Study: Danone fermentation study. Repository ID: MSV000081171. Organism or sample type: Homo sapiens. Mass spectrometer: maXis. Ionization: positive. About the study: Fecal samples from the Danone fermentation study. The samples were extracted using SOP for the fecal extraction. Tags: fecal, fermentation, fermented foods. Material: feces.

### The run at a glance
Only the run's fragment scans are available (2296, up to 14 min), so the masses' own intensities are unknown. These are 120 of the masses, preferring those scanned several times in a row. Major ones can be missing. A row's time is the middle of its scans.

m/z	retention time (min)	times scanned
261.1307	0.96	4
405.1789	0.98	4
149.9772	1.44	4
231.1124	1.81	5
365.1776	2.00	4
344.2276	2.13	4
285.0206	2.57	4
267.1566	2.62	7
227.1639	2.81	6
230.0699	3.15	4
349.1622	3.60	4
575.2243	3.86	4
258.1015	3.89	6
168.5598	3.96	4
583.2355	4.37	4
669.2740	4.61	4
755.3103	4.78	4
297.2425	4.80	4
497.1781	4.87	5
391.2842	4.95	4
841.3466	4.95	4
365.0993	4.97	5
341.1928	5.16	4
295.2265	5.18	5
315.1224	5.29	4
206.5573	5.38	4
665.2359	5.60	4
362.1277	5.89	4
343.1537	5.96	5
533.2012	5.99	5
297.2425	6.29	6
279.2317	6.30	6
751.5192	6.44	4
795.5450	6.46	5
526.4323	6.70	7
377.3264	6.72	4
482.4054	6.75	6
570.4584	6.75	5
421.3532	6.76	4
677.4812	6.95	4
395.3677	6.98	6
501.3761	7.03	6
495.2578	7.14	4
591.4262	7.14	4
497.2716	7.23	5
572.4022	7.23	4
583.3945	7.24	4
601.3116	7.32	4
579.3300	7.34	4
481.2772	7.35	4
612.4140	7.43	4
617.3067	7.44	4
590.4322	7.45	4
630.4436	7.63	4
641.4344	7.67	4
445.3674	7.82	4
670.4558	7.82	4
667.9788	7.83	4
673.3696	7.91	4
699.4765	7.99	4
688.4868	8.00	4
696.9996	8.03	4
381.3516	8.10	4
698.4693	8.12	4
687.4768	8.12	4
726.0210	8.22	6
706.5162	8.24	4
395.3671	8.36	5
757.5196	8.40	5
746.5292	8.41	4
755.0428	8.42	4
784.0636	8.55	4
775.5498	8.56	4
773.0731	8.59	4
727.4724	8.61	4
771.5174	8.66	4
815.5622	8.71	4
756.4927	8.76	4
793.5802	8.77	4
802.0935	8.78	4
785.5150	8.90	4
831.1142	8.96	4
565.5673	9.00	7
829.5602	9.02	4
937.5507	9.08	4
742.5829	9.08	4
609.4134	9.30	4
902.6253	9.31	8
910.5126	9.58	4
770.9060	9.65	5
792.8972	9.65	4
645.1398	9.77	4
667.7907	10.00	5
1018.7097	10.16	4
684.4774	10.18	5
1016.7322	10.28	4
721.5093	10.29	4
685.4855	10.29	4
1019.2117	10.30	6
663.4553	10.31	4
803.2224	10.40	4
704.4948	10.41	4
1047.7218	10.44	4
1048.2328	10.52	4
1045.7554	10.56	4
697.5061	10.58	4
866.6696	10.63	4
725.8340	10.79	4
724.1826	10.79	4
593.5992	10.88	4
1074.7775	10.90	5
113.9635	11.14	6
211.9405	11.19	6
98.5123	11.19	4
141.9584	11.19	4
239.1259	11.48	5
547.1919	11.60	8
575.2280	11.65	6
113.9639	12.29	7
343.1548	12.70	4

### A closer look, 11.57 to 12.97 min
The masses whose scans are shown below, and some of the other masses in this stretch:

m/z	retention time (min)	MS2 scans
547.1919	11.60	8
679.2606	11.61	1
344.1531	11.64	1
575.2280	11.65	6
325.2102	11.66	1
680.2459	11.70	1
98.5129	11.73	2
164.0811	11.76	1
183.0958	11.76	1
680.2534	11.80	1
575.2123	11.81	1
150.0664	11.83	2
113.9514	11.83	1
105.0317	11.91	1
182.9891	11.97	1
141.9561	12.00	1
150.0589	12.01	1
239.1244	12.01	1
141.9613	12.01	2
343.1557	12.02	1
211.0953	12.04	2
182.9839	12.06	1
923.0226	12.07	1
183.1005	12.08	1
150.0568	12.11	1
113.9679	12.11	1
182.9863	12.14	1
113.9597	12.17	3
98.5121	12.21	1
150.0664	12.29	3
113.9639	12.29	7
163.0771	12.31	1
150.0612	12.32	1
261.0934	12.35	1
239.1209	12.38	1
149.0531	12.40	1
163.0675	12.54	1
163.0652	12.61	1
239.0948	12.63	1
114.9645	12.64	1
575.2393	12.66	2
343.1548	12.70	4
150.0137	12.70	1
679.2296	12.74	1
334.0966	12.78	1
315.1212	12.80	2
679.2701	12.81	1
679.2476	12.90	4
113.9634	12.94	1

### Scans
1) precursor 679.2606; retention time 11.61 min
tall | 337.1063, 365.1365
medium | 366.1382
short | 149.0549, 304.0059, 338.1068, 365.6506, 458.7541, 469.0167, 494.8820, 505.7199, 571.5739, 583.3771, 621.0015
Tentative formulas, best first: C33H43O15+ 0.25. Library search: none.

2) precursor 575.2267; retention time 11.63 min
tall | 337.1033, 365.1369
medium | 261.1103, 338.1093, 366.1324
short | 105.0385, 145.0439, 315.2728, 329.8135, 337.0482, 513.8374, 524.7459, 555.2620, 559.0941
Ion formula probably C31H36NaO9+. This scan alone may not settle the call.
Annotated peaks: 337.1033 = C18H18NaO5+ | 366.1324 = C18H22O8+•

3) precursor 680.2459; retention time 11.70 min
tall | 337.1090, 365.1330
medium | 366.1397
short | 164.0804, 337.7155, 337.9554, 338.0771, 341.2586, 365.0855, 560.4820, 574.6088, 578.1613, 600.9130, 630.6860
Ion formula probably C35H35N8O5S+. The selected precursor is its M+1 isotope peak.

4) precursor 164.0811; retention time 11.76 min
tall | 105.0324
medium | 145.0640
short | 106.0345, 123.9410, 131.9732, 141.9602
Tentative formulas, best first: C8H10N3O+ 0.09. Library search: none.

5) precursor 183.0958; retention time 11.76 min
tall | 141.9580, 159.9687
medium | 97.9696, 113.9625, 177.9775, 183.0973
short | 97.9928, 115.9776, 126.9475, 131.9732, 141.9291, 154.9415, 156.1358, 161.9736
Likely inorganic or metal-containing ion.

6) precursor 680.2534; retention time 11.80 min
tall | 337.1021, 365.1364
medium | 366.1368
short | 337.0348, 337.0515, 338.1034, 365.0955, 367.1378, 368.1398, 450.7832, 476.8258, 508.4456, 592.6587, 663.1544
Tentative formulas, best first: C25H47NO18P+ 0.13. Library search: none.

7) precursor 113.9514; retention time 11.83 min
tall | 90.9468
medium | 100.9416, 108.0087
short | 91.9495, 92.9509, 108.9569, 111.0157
Probably not a sample metabolite as such: iron adduct ion, FeCH2N2O+.

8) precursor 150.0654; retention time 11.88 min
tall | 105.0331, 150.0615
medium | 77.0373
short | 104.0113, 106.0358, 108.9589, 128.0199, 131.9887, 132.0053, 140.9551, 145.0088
Ion formula probably C7H8N3O+. This scan alone may not settle the call.

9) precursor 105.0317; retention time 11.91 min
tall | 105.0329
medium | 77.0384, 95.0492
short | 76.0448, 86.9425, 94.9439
Composition C7H5O+; not identified further.

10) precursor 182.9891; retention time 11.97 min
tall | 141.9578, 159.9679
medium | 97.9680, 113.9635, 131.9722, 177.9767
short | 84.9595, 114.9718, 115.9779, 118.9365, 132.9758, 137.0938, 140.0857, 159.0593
Likely inorganic or metal-containing ion.

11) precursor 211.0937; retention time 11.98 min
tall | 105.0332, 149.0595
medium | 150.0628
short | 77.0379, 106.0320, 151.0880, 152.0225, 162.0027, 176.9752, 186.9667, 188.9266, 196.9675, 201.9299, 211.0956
Ion formula probably C9H16NaO4+. This scan alone may not settle the call.

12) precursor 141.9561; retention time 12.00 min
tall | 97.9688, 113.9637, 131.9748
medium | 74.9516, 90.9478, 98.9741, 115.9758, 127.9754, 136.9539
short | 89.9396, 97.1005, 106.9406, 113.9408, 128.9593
Likely inorganic or metal-containing ion.

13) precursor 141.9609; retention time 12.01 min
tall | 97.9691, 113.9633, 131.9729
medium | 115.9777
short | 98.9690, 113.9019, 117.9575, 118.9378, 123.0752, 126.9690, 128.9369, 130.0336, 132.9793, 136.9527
Likely inorganic or metal-containing ion.

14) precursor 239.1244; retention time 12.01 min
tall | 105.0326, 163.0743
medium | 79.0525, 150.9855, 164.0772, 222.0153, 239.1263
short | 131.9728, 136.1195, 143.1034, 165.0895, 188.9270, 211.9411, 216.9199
Formula: undetermined. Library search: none.

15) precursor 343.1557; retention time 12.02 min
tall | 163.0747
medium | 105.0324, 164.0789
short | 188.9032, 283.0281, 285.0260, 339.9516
[M+H]+ of C20H22O5; probably Di(propylene glycol) dibenzoate, CC(COCC(C)OC(=O)c1ccccc1)OC(=O)c1ccccc1 or a near isomer. This scan alone may not settle the call.
Candidates for C20H22O5 [M+H]+, with the chance of each: Di(propylene glycol) dibenzoate, CC(COCC(C)OC(=O)c1ccccc1)OC(=O)c1ccccc1 (0.40) | 2-(2-benzoyloxypropoxy)propyl benzoate, CC(COC(=O)c1ccccc1)OCC(C)OC(=O)c1ccccc1 (0.09) | 3-(3-benzoyloxypropoxy)propyl benzoate, O=C(OCCCOCCCOC(=O)c1ccccc1)c1ccccc1 (0.08) | 2-(1-benzoyloxypropan-2-yloxy)propyl benzoate, CC(COC(=O)c1ccccc1)OC(C)COC(=O)c1ccccc1 (0.07) | none of these (0.36)
Annotated peaks: 105.0324 = C7H5O+ | 163.0747 = C10H11O2+ (C10H12O3 lost)

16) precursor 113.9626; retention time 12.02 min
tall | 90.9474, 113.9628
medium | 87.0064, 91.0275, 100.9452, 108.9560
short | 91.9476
Likely inorganic or metal-containing ion.

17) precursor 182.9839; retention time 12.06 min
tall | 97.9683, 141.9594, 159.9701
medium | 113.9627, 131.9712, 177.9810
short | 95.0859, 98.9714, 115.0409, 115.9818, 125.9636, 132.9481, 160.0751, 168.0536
Likely inorganic or metal-containing ion.

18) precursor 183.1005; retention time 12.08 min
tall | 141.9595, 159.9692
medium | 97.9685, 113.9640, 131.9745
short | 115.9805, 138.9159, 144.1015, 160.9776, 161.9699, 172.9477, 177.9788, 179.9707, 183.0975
Likely inorganic or metal-containing ion.

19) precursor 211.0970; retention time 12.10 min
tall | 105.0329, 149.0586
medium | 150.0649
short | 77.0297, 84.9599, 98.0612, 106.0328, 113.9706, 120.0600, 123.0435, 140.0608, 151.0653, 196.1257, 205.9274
Likely 2-(2-Hydroxyethoxy)ethyl benzoate, O=C(OCCOCCO)c1ccccc1 (C11H14O4, [M+H]+). Class: Benzene and substituted derivatives. This scan alone may not settle the call.
Candidates for C11H14O4 [M+H]+, with the chance of each: 2-(2-Hydroxyethoxy)ethyl benzoate, O=C(OCCOCCO)c1ccccc1 (0.73) | none of these (0.27)
Annotated peaks: 105.0329 = C7H5O+ benzoyl | 123.0435 = C7H7O2+ (piece *OC(=O)c1ccccc1) | 149.0586 = C9H9O2+ (piece *CCOC(=O)c1ccccc1)

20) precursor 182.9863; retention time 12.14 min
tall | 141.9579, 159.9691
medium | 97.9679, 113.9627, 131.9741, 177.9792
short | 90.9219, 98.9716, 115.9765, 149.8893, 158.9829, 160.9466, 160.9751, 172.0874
Likely inorganic or metal-containing ion.

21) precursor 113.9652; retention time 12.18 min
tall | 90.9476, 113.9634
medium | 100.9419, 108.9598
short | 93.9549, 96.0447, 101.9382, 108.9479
Probably not a sample metabolite as such: iron adduct ion, FeC2H4NO+.

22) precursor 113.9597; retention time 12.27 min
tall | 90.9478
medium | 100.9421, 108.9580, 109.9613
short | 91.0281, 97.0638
Likely inorganic or metal-containing ion.

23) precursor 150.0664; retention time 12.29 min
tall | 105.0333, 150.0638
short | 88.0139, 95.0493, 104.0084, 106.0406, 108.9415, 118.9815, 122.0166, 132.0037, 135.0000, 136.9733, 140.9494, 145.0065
Composition C7H8N3O+; not identified further. This scan alone may not settle the call.

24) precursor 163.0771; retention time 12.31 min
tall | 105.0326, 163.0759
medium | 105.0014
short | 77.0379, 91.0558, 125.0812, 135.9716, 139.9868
C10H11O2+; most likely C10H10O2 as [M+H]+. No structure assigned.
Candidates for C10H10O2 [M+H]+, with the chance of each: Allyl benzoate, C=CCOC(=O)c1ccccc1 (0.08) | Benzoylacetone, CC(=O)CC(=O)c1ccccc1 (0.08) | 1-(7-methoxycyclohepta-1,3,4,6-tetraen-1-yl)ethanone, COC1=CC=C=CC=C1C(C)=O (0.08) | [6-(2-methoxyethenyl)cyclohexa-2,4-dien-1-ylidene]methanone, COC=CC1C=CC=CC1=C=O (0.05) | 1-hexa-1,3,5-triynoxybutan-2-ol, C#CC#CC#COCC(O)CC (0.05) | none of these (0.66)
Annotated peaks: 77.0379 = C6H5+ (C4H6O2 lost) | 105.0326 = C7H5O+ (C3H6O lost) | 163.0759 = precursor

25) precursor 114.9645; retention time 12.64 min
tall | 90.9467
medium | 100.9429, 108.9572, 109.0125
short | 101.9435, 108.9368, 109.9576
Likely inorganic or metal-containing ion.

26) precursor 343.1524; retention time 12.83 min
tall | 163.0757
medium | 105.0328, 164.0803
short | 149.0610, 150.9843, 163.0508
Likely Di(propylene glycol) dibenzoate, CC(COCC(C)OC(=O)c1ccccc1)OC(=O)c1ccccc1 (C20H22O5, [M+H]+). This scan alone may not settle the call.
Candidates for C20H22O5 [M+H]+, with the chance of each: Di(propylene glycol) dibenzoate, CC(COCC(C)OC(=O)c1ccccc1)OC(=O)c1ccccc1 (0.71) | 2-(2-benzoyloxypropoxy)propyl benzoate, CC(COC(=O)c1ccccc1)OCC(C)OC(=O)c1ccccc1 (0.04) | none of these (0.25)
Annotated peaks: 105.0328 = C7H5O+ benzoyl | 163.0757 = C10H11O2+ (piece *CC(C)OC(=O)c1ccccc1)

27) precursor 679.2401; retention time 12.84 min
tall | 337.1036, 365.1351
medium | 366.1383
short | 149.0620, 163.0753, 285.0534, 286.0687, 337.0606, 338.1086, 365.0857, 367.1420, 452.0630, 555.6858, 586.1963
Ion formula probably C35H35N8O5S+. This scan alone may not settle the call.
Candidates for C35H34N8O5S [M+H]+, with the chance of each: [C-]#[N+]C(=Cc1cc2c(s1)-c1ccc(N(C)CCOC(=O)NCc3ccc(COc4nc(N)nc5nc[nH]c45)cc3)cc1C2(C)C)C(=O)OC (0.19) | COC(=O)C(C#N)=Cc1cc2c(s1)-c1ccc(N(C)CCOC(=O)NCc3ccc(COc4nc(N)nc5nc[nH]c45)cc3)cc1C2(C)C (0.07) | none of these (0.74)

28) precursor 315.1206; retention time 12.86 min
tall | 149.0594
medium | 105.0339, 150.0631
[M+H]+ of C18H18O5; probably Diethylene glycol dibenzoate, O=C(OCCOCCOC(=O)c1ccccc1)c1ccccc1 or a near isomer.
Candidates for C18H18O5 [M+H]+, with the chance of each: Diethylene glycol dibenzoate, O=C(OCCOCCOC(=O)c1ccccc1)c1ccccc1 (0.42) | none of these (0.58)
Annotated peaks: 105.0339 = C7H5O+ | 149.0594 = C9H9O2+ (C9H10O3 lost)

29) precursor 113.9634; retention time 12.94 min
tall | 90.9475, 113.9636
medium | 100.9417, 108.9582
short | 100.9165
Probably not a sample metabolite as such: iron adduct ion, FeC2H4NO+.

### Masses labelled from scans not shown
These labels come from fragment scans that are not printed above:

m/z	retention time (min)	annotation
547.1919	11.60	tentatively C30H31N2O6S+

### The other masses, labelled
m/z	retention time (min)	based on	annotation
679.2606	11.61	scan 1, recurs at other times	no label (perhaps background, or a peak's tail)
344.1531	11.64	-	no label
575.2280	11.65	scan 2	tentatively C31H36NaO9+
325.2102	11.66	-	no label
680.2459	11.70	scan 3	perhaps an isotope peak of C35H35N8O5S+
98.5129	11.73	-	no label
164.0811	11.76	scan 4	no label
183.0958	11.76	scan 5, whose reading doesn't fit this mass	no label
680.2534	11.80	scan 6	no label
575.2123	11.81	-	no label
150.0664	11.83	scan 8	tentatively C7H8N3O+
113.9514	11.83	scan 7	probably an iron adduct ion
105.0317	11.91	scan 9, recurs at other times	probably C7H5O+ (perhaps background, or a peak's tail)
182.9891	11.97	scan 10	probably an inorganic or metal-containing ion
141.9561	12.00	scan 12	probably an inorganic or metal-containing ion
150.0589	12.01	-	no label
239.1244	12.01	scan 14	no label
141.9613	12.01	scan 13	probably an inorganic or metal-containing ion
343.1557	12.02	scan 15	likely Di(propylene glycol) dibenzoate or an isomer, C20H22O5 [M+H]+, usually a lab contaminant
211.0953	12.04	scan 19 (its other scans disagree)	likely 2-(2-Hydroxyethoxy)ethyl benzoate, C11H14O4 [M+H]+, usually a lab contaminant
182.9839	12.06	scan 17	probably an inorganic or metal-containing ion
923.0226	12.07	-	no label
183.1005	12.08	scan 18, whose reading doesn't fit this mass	no label
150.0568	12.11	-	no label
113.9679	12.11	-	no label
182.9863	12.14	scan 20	probably an inorganic or metal-containing ion
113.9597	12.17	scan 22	probably an inorganic or metal-containing ion
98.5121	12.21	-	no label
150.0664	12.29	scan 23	probably C7H8N3O+
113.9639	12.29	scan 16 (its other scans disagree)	probably an inorganic or metal-containing ion
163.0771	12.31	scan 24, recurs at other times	probably C10H10O2 [M+H]+ (perhaps background, or a peak's tail)
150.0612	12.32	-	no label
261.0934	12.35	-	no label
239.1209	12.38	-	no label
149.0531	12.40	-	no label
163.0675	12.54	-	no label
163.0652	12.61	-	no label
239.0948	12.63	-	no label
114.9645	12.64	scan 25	probably an inorganic or metal-containing ion
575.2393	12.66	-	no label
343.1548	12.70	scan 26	likely Di(propylene glycol) dibenzoate, C20H22O5 [M+H]+, usually a lab contaminant
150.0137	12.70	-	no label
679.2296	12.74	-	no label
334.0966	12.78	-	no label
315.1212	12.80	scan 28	likely Diethylene glycol dibenzoate or an isomer, C18H18O5 [M+H]+, usually a lab contaminant
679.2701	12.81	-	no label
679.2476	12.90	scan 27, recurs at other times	tentatively C35H35N8O5S+ (perhaps background, or a peak's tail)
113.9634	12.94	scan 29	probably an iron adduct ion